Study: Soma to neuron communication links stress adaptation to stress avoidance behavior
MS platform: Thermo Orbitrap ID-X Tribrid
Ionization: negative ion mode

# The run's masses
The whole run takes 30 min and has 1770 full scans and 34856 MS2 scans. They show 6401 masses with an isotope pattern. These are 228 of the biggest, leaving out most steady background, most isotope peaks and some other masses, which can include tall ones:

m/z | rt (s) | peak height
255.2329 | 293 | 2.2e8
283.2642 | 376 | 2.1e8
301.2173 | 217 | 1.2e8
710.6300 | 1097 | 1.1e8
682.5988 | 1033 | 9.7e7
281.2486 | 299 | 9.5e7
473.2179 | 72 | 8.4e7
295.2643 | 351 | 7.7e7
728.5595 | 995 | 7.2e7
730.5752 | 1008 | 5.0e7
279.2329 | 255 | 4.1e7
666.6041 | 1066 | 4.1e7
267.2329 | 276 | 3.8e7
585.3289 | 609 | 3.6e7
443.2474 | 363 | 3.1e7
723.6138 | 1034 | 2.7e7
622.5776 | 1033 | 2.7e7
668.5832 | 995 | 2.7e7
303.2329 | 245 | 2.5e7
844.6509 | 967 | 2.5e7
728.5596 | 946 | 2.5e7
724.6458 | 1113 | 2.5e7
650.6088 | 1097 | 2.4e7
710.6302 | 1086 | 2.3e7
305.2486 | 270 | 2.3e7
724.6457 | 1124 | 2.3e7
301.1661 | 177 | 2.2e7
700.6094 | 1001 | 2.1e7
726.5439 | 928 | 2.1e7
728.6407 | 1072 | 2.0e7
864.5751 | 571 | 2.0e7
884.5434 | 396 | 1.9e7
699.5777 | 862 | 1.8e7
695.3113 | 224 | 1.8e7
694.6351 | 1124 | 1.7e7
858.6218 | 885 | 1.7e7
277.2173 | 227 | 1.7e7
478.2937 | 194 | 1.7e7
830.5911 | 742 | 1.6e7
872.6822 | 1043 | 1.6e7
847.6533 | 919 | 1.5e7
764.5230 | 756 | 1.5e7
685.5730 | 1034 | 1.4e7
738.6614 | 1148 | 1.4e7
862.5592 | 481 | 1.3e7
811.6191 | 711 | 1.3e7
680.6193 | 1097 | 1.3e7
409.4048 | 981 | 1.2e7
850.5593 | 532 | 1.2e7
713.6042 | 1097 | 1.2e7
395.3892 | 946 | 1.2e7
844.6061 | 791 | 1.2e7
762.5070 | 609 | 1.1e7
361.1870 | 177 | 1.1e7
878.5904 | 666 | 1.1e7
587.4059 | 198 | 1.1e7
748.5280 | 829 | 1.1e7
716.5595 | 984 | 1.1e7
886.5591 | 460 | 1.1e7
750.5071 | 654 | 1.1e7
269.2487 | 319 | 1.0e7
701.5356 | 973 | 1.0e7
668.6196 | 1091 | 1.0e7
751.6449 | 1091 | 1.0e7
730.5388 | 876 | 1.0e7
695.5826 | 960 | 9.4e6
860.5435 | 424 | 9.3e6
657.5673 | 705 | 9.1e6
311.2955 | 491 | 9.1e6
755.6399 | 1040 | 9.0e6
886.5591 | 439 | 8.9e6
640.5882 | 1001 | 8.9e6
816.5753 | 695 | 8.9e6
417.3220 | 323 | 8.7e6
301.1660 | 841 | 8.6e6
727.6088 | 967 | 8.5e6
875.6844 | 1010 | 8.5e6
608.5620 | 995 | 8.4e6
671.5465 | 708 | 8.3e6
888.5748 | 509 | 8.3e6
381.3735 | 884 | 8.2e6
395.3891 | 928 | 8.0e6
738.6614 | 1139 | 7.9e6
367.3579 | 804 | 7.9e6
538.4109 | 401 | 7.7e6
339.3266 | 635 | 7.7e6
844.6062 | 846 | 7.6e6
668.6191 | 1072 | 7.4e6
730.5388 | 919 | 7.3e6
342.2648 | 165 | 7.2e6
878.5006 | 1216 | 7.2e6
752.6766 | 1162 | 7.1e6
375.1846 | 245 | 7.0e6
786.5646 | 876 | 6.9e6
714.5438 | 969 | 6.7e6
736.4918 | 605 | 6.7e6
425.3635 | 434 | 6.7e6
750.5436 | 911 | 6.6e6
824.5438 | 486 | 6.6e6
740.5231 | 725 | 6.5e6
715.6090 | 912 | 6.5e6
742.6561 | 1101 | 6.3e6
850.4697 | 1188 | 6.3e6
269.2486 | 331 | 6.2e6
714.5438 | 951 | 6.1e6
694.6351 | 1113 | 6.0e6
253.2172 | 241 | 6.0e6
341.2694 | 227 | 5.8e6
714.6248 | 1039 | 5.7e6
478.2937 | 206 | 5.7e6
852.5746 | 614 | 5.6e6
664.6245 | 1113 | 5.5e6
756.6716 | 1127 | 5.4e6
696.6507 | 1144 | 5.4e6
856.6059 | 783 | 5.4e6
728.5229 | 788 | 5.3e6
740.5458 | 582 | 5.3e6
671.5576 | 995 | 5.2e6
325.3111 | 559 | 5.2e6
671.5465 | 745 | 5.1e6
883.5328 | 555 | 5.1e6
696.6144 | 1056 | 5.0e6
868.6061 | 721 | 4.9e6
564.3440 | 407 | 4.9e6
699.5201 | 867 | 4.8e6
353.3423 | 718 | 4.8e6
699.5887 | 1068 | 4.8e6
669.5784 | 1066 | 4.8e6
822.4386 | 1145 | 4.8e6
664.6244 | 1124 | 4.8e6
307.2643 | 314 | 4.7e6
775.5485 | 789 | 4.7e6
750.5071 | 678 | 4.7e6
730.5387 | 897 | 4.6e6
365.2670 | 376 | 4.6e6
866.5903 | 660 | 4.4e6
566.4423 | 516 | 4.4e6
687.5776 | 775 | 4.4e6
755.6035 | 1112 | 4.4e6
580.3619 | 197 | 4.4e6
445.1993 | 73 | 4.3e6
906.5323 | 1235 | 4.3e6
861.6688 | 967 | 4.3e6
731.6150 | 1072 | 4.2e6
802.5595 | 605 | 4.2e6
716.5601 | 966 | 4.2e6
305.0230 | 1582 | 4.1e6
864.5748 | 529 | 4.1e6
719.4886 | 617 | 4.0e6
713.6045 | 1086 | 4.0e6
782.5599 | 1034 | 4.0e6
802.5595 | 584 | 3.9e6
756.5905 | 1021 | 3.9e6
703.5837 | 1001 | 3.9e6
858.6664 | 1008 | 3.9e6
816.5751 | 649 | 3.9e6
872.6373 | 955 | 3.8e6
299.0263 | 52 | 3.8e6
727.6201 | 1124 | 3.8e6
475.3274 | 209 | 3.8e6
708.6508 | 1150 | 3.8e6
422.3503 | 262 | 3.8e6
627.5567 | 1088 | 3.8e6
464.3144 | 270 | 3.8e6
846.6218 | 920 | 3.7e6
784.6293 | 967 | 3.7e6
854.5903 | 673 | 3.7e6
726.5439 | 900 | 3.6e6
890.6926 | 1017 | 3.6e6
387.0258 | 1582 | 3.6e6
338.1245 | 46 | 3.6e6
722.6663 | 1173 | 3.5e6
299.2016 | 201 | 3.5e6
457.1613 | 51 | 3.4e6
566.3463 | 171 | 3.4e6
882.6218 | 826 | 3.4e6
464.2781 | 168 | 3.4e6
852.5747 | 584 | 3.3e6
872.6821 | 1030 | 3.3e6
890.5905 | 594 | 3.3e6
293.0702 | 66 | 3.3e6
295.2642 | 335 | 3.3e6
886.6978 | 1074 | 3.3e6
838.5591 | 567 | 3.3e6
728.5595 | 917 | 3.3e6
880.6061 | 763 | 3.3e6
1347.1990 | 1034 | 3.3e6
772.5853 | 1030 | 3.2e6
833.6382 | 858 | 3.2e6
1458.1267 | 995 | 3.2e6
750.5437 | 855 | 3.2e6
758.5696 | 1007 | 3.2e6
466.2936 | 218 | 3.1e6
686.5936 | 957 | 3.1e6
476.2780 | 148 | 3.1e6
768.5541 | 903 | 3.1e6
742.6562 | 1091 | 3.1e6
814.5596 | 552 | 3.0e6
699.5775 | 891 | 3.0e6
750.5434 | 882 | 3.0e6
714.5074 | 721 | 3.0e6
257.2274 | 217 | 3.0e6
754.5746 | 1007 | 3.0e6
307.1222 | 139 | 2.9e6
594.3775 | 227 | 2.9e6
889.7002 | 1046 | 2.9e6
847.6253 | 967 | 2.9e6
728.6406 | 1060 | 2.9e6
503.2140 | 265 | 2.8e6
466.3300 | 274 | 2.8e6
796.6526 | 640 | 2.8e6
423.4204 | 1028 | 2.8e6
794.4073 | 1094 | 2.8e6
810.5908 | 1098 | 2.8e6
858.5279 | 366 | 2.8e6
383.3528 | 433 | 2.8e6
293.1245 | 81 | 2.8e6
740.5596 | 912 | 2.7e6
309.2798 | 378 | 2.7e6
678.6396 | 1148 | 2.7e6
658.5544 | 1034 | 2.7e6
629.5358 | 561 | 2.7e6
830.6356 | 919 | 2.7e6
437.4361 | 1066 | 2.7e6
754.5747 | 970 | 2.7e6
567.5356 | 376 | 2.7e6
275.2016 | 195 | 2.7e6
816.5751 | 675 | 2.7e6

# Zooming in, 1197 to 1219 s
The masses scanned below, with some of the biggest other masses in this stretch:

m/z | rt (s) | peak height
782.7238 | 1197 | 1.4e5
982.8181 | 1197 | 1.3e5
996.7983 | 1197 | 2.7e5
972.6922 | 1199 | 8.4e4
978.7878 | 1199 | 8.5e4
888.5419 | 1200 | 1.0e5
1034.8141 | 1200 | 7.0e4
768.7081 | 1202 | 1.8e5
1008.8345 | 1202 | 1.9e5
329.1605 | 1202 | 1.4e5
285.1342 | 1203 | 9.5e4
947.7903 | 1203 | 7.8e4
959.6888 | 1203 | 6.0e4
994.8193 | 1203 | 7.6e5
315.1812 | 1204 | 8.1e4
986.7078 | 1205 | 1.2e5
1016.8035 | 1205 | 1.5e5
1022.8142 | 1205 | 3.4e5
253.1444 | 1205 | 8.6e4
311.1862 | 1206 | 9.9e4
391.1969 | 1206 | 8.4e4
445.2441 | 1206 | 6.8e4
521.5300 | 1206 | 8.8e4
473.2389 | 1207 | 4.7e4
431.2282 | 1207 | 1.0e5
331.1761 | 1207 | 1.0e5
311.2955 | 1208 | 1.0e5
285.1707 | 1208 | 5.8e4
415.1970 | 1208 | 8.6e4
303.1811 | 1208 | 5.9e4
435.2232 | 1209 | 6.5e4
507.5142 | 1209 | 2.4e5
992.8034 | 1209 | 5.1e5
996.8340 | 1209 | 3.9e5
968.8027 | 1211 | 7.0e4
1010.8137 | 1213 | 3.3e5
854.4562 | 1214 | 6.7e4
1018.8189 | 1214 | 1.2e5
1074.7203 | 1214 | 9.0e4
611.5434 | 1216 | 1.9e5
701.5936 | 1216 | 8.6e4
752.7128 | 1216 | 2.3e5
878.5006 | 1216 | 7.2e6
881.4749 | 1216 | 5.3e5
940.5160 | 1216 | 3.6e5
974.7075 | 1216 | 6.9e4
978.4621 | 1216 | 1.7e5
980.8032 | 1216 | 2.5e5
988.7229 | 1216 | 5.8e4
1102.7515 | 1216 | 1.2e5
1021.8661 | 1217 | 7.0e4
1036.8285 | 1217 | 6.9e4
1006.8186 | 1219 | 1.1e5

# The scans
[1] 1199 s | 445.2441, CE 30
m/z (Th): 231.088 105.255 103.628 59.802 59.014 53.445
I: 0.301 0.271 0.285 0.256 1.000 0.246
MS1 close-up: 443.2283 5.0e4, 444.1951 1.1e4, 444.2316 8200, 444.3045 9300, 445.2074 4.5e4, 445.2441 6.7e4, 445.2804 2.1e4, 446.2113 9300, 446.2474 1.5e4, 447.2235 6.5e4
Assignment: Tentative composition C22H37O9-. A better scan would help confirm this. Estimated probability 0.89.
Peak assignments: m/z 59.014 C2H3O2-; m/z 231.088 C10H15O6-

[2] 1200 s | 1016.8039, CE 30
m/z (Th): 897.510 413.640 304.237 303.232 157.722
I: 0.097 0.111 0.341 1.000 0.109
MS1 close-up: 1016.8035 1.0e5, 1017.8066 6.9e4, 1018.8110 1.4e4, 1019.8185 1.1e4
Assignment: Tentative composition C61H111NO8P-.

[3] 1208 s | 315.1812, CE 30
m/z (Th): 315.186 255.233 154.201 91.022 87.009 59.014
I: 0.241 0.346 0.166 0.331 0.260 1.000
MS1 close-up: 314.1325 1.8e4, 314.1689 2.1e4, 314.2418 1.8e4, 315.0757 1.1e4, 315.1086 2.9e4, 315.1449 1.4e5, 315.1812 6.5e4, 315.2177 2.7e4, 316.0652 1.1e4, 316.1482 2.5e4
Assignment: Tentative composition C16H27O6-. A better scan would help confirm this. Estimated probability 0.88. The spectrum may be mixed.
Peak assignments: m/z 59.014 C2H3O2-; m/z 87.009 C3H3O3-

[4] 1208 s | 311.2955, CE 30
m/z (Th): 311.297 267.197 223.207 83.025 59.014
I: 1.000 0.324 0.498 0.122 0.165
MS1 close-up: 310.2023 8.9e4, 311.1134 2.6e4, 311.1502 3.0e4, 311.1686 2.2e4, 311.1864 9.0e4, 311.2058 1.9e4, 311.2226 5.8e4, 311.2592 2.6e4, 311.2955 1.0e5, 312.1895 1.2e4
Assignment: C20H39O2-; most likely C20H40O2 as [M-H]-. No structure assigned. Estimated probability 0.75. The spectrum may be mixed.
Peak assignments: m/z 59.014 C2H3O2-; m/z 223.207 C15H27O- (C5H12O lost); m/z 311.297 C20H39O2- precursor

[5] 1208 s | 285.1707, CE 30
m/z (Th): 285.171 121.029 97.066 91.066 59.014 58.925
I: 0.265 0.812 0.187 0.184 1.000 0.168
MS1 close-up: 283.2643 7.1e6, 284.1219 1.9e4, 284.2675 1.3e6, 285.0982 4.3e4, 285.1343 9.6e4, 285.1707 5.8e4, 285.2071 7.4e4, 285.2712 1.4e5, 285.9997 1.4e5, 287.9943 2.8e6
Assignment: Tentative composition C15H25O5-. Estimated probability 0.54. The spectrum may be mixed.
Peak assignments: m/z 59.014 C2H3O2-; m/z 97.066 C6H9O- (C9H16O4 lost); m/z 121.029 C7H5O2-; m/z 285.171 C15H25O5- precursor

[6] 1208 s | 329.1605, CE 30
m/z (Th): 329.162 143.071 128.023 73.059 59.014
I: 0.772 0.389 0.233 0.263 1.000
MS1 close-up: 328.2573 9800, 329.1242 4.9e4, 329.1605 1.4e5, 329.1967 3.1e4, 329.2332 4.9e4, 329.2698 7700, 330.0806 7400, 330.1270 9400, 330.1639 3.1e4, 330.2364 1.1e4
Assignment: Tentative composition C16H25O7-. Estimated probability 0.72.
Peak assignments: m/z 59.014 C2H3O2-; m/z 143.071 C7H11O3- (C9H14O4 lost); m/z 329.162 C16H25O7- precursor

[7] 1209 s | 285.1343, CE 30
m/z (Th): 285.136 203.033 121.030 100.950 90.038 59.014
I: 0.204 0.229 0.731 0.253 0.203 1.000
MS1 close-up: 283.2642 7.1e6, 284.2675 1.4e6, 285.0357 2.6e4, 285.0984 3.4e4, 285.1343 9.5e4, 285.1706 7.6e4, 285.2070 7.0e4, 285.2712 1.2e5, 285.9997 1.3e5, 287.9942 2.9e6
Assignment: Tentative composition C14H21O6-. Estimated probability 0.80. The spectrum may be mixed.
Peak assignments: m/z 59.014 C2H3O2-; m/z 121.030 C7H5O2- (C7H16O4 lost); m/z 285.136 C14H21O6- precursor

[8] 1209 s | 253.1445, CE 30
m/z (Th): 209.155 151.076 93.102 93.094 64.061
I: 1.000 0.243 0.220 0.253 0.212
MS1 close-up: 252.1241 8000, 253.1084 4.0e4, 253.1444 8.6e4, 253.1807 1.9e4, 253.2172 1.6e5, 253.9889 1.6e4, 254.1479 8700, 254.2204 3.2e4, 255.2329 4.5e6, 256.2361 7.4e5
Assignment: Tentative composition C14H21O4-. Estimated probability 0.68. The spectrum may be mixed.
Chance of each structure for C14H22O4 [M-H]-: C=C1C(=O)OC(CCCCCCCC)C1C(=O)O: 0.26; not listed: 0.74
Peak assignments: m/z 151.076 C9H11O2- (C5H10O2 lost); m/z 209.155 C13H21O2- (CO2 lost)

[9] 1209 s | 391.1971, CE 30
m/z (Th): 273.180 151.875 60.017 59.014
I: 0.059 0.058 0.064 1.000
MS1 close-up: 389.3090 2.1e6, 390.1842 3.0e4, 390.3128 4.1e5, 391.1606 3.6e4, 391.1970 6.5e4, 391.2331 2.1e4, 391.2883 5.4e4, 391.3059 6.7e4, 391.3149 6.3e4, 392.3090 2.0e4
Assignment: Tentative composition C18H31O9-. Estimated probability 0.64. The spectrum may be mixed.
Peak assignments: m/z 59.014 C2H3O2-

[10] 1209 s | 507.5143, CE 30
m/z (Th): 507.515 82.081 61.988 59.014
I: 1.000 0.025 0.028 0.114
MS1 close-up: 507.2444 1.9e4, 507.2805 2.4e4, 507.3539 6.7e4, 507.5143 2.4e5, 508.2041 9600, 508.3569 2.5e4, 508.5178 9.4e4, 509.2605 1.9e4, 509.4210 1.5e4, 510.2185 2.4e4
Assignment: The ion is C34H67O2-. Estimated probability 0.95.
Peak assignments: m/z 59.014 C2H3O2-; m/z 507.515 C34H67O2- precursor

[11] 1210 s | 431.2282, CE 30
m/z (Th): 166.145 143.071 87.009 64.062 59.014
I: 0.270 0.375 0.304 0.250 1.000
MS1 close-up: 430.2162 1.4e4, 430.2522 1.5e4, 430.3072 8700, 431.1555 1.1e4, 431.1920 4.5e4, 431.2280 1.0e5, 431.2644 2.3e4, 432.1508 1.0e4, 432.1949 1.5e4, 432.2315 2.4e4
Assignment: Tentative composition C21H35O9-. Estimated probability 0.68.
Peak assignments: m/z 59.014 C2H3O2-; m/z 87.009 C3H3O3-; m/z 143.071 C7H11O3-

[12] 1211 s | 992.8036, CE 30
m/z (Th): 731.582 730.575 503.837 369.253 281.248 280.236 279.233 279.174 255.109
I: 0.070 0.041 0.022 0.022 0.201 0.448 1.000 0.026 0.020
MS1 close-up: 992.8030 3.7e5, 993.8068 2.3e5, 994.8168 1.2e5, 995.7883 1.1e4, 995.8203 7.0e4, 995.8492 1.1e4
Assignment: C59H111NO8P-; most likely C59H112NO8P as [M-H]-. No structure assigned. Estimated probability 0.96. Likely class: Glycerophospholipids.
Peak assignments: m/z 279.233 C18H31O2-; m/z 281.248 C18H33O2-; m/z 730.575 C41H81NO7P-

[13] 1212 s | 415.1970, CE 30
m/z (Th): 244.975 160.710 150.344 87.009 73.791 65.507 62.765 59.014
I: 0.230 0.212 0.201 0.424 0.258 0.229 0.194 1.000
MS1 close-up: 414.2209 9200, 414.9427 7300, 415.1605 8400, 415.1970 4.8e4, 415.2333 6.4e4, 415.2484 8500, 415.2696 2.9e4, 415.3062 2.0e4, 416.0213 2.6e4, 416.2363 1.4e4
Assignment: The ion is C20H31O9-. Estimated probability 0.93. The spectrum may be mixed.
Peak assignments: m/z 59.014 C2H3O2-; m/z 87.009 C3H3O3-

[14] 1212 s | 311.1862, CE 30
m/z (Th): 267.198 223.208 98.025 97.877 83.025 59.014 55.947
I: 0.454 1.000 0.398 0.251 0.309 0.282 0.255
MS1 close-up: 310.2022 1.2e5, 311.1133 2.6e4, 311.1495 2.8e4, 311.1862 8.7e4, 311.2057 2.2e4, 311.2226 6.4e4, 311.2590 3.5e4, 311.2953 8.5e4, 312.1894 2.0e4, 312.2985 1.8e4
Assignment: The ion is C17H27O5-. A better scan would help confirm this. The spectrum may be mixed.

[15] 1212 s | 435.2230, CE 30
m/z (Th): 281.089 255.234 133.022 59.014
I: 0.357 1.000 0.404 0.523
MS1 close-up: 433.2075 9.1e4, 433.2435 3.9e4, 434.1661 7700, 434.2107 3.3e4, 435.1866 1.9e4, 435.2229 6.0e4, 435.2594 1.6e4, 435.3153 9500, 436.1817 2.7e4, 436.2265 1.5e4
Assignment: Tentative composition C20H35O10-. Another ion of the same compound would help confirm this.

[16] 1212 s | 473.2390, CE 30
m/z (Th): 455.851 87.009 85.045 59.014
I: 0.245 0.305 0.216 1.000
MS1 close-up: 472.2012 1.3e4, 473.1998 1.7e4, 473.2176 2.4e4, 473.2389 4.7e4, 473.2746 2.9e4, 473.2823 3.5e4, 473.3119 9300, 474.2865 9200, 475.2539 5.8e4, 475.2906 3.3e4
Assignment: Tentative composition C23H37O10-. Another ion of the same compound would help confirm this. Estimated probability 0.68. The spectrum may be mixed.
Peak assignments: m/z 59.014 C2H3O2-; m/z 87.009 C3H3O3-

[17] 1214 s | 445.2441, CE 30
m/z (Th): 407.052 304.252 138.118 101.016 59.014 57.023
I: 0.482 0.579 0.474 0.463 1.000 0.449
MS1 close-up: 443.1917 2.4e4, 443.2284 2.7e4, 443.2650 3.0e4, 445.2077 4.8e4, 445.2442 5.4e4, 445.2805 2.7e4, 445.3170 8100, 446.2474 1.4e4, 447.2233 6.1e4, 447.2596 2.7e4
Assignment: Tentative composition C22H37O9-. Another ion of the same compound would help confirm this. Some main peaks are unassigned, so the spectrum may be mixed. The spectrum may be mixed.

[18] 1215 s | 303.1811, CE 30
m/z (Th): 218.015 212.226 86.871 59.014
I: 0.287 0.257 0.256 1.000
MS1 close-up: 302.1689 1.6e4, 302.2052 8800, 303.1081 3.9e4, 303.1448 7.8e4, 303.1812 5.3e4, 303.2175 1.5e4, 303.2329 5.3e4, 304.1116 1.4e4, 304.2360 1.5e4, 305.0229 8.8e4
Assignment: The ion is C15H27O6-. Estimated probability 0.93.
Peak assignments: m/z 59.014 C2H3O2-

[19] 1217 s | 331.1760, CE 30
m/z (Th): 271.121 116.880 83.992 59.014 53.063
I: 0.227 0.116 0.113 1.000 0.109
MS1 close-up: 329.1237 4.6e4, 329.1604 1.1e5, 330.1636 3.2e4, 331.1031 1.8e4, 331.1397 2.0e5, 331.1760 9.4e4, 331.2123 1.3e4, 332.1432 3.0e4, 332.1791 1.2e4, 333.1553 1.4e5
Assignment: The ion is C16H27O7-. Estimated probability 0.93.
Peak assignments: m/z 59.014 C2H3O2-

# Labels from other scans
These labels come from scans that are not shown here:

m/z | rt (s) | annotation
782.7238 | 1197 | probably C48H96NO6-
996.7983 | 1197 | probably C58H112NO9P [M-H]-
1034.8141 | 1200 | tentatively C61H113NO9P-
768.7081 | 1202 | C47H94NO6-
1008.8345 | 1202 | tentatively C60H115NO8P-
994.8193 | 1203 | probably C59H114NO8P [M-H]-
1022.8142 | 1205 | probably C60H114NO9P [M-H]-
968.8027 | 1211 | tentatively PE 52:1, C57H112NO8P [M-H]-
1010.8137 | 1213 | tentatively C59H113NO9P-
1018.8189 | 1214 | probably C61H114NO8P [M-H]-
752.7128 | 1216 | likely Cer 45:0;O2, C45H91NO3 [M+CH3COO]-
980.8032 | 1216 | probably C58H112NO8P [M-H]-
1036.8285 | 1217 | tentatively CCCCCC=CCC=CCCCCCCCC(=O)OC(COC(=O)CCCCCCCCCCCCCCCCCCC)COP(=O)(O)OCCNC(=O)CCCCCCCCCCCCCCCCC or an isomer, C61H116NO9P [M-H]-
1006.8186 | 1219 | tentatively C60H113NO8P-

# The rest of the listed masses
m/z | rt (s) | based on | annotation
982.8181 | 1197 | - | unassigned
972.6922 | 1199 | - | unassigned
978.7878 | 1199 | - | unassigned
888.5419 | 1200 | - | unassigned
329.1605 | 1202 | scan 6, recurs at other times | tentatively C16H25O7- (perhaps background, or a peak's tail)
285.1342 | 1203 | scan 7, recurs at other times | tentatively C14H21O6- (the spectrum may be mixed) (perhaps background, or a peak's tail)
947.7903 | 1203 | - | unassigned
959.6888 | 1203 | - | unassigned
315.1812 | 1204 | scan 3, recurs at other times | tentatively C16H27O6- (the spectrum may be mixed) (perhaps background, or a peak's tail)
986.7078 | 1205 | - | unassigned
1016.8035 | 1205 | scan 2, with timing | tentatively C61H111NO8P-, though it may just be [M+Na-2H]- of the molecule that gives 994.8193 (C59H114NO8P)
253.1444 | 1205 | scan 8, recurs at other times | tentatively C14H21O4- (the spectrum may be mixed) (perhaps background, or a peak's tail)
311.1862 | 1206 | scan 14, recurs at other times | probably C17H27O5- (the spectrum may be mixed) (perhaps background, or a peak's tail)
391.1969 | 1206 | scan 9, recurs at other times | tentatively C18H31O9- (the spectrum may be mixed) (perhaps background, or a peak's tail)
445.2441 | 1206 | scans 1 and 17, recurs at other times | tentatively C22H37O9- (perhaps background, or a peak's tail)
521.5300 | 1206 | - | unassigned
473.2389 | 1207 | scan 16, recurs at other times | tentatively C23H37O10- (the spectrum may be mixed) (perhaps background, or a peak's tail)
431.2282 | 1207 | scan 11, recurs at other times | tentatively C21H35O9- (perhaps background, or a peak's tail)
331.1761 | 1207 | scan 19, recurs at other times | C16H27O7- (perhaps background, or a peak's tail)
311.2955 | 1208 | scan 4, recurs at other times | probably C20H40O2 [M-H]- (the spectrum may be mixed) (perhaps background, or a peak's tail)
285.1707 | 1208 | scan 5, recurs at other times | tentatively C15H25O5- (the spectrum may be mixed) (perhaps background, or a peak's tail)
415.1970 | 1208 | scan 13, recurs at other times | C20H31O9- (the spectrum may be mixed) (perhaps background, or a peak's tail)
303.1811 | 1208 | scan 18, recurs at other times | C15H27O6- (perhaps background, or a peak's tail)
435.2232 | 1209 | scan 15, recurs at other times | tentatively C20H35O10- (perhaps background, or a peak's tail)
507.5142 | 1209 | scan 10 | C34H67O2-
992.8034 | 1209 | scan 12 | probably C59H112NO8P [M-H]-
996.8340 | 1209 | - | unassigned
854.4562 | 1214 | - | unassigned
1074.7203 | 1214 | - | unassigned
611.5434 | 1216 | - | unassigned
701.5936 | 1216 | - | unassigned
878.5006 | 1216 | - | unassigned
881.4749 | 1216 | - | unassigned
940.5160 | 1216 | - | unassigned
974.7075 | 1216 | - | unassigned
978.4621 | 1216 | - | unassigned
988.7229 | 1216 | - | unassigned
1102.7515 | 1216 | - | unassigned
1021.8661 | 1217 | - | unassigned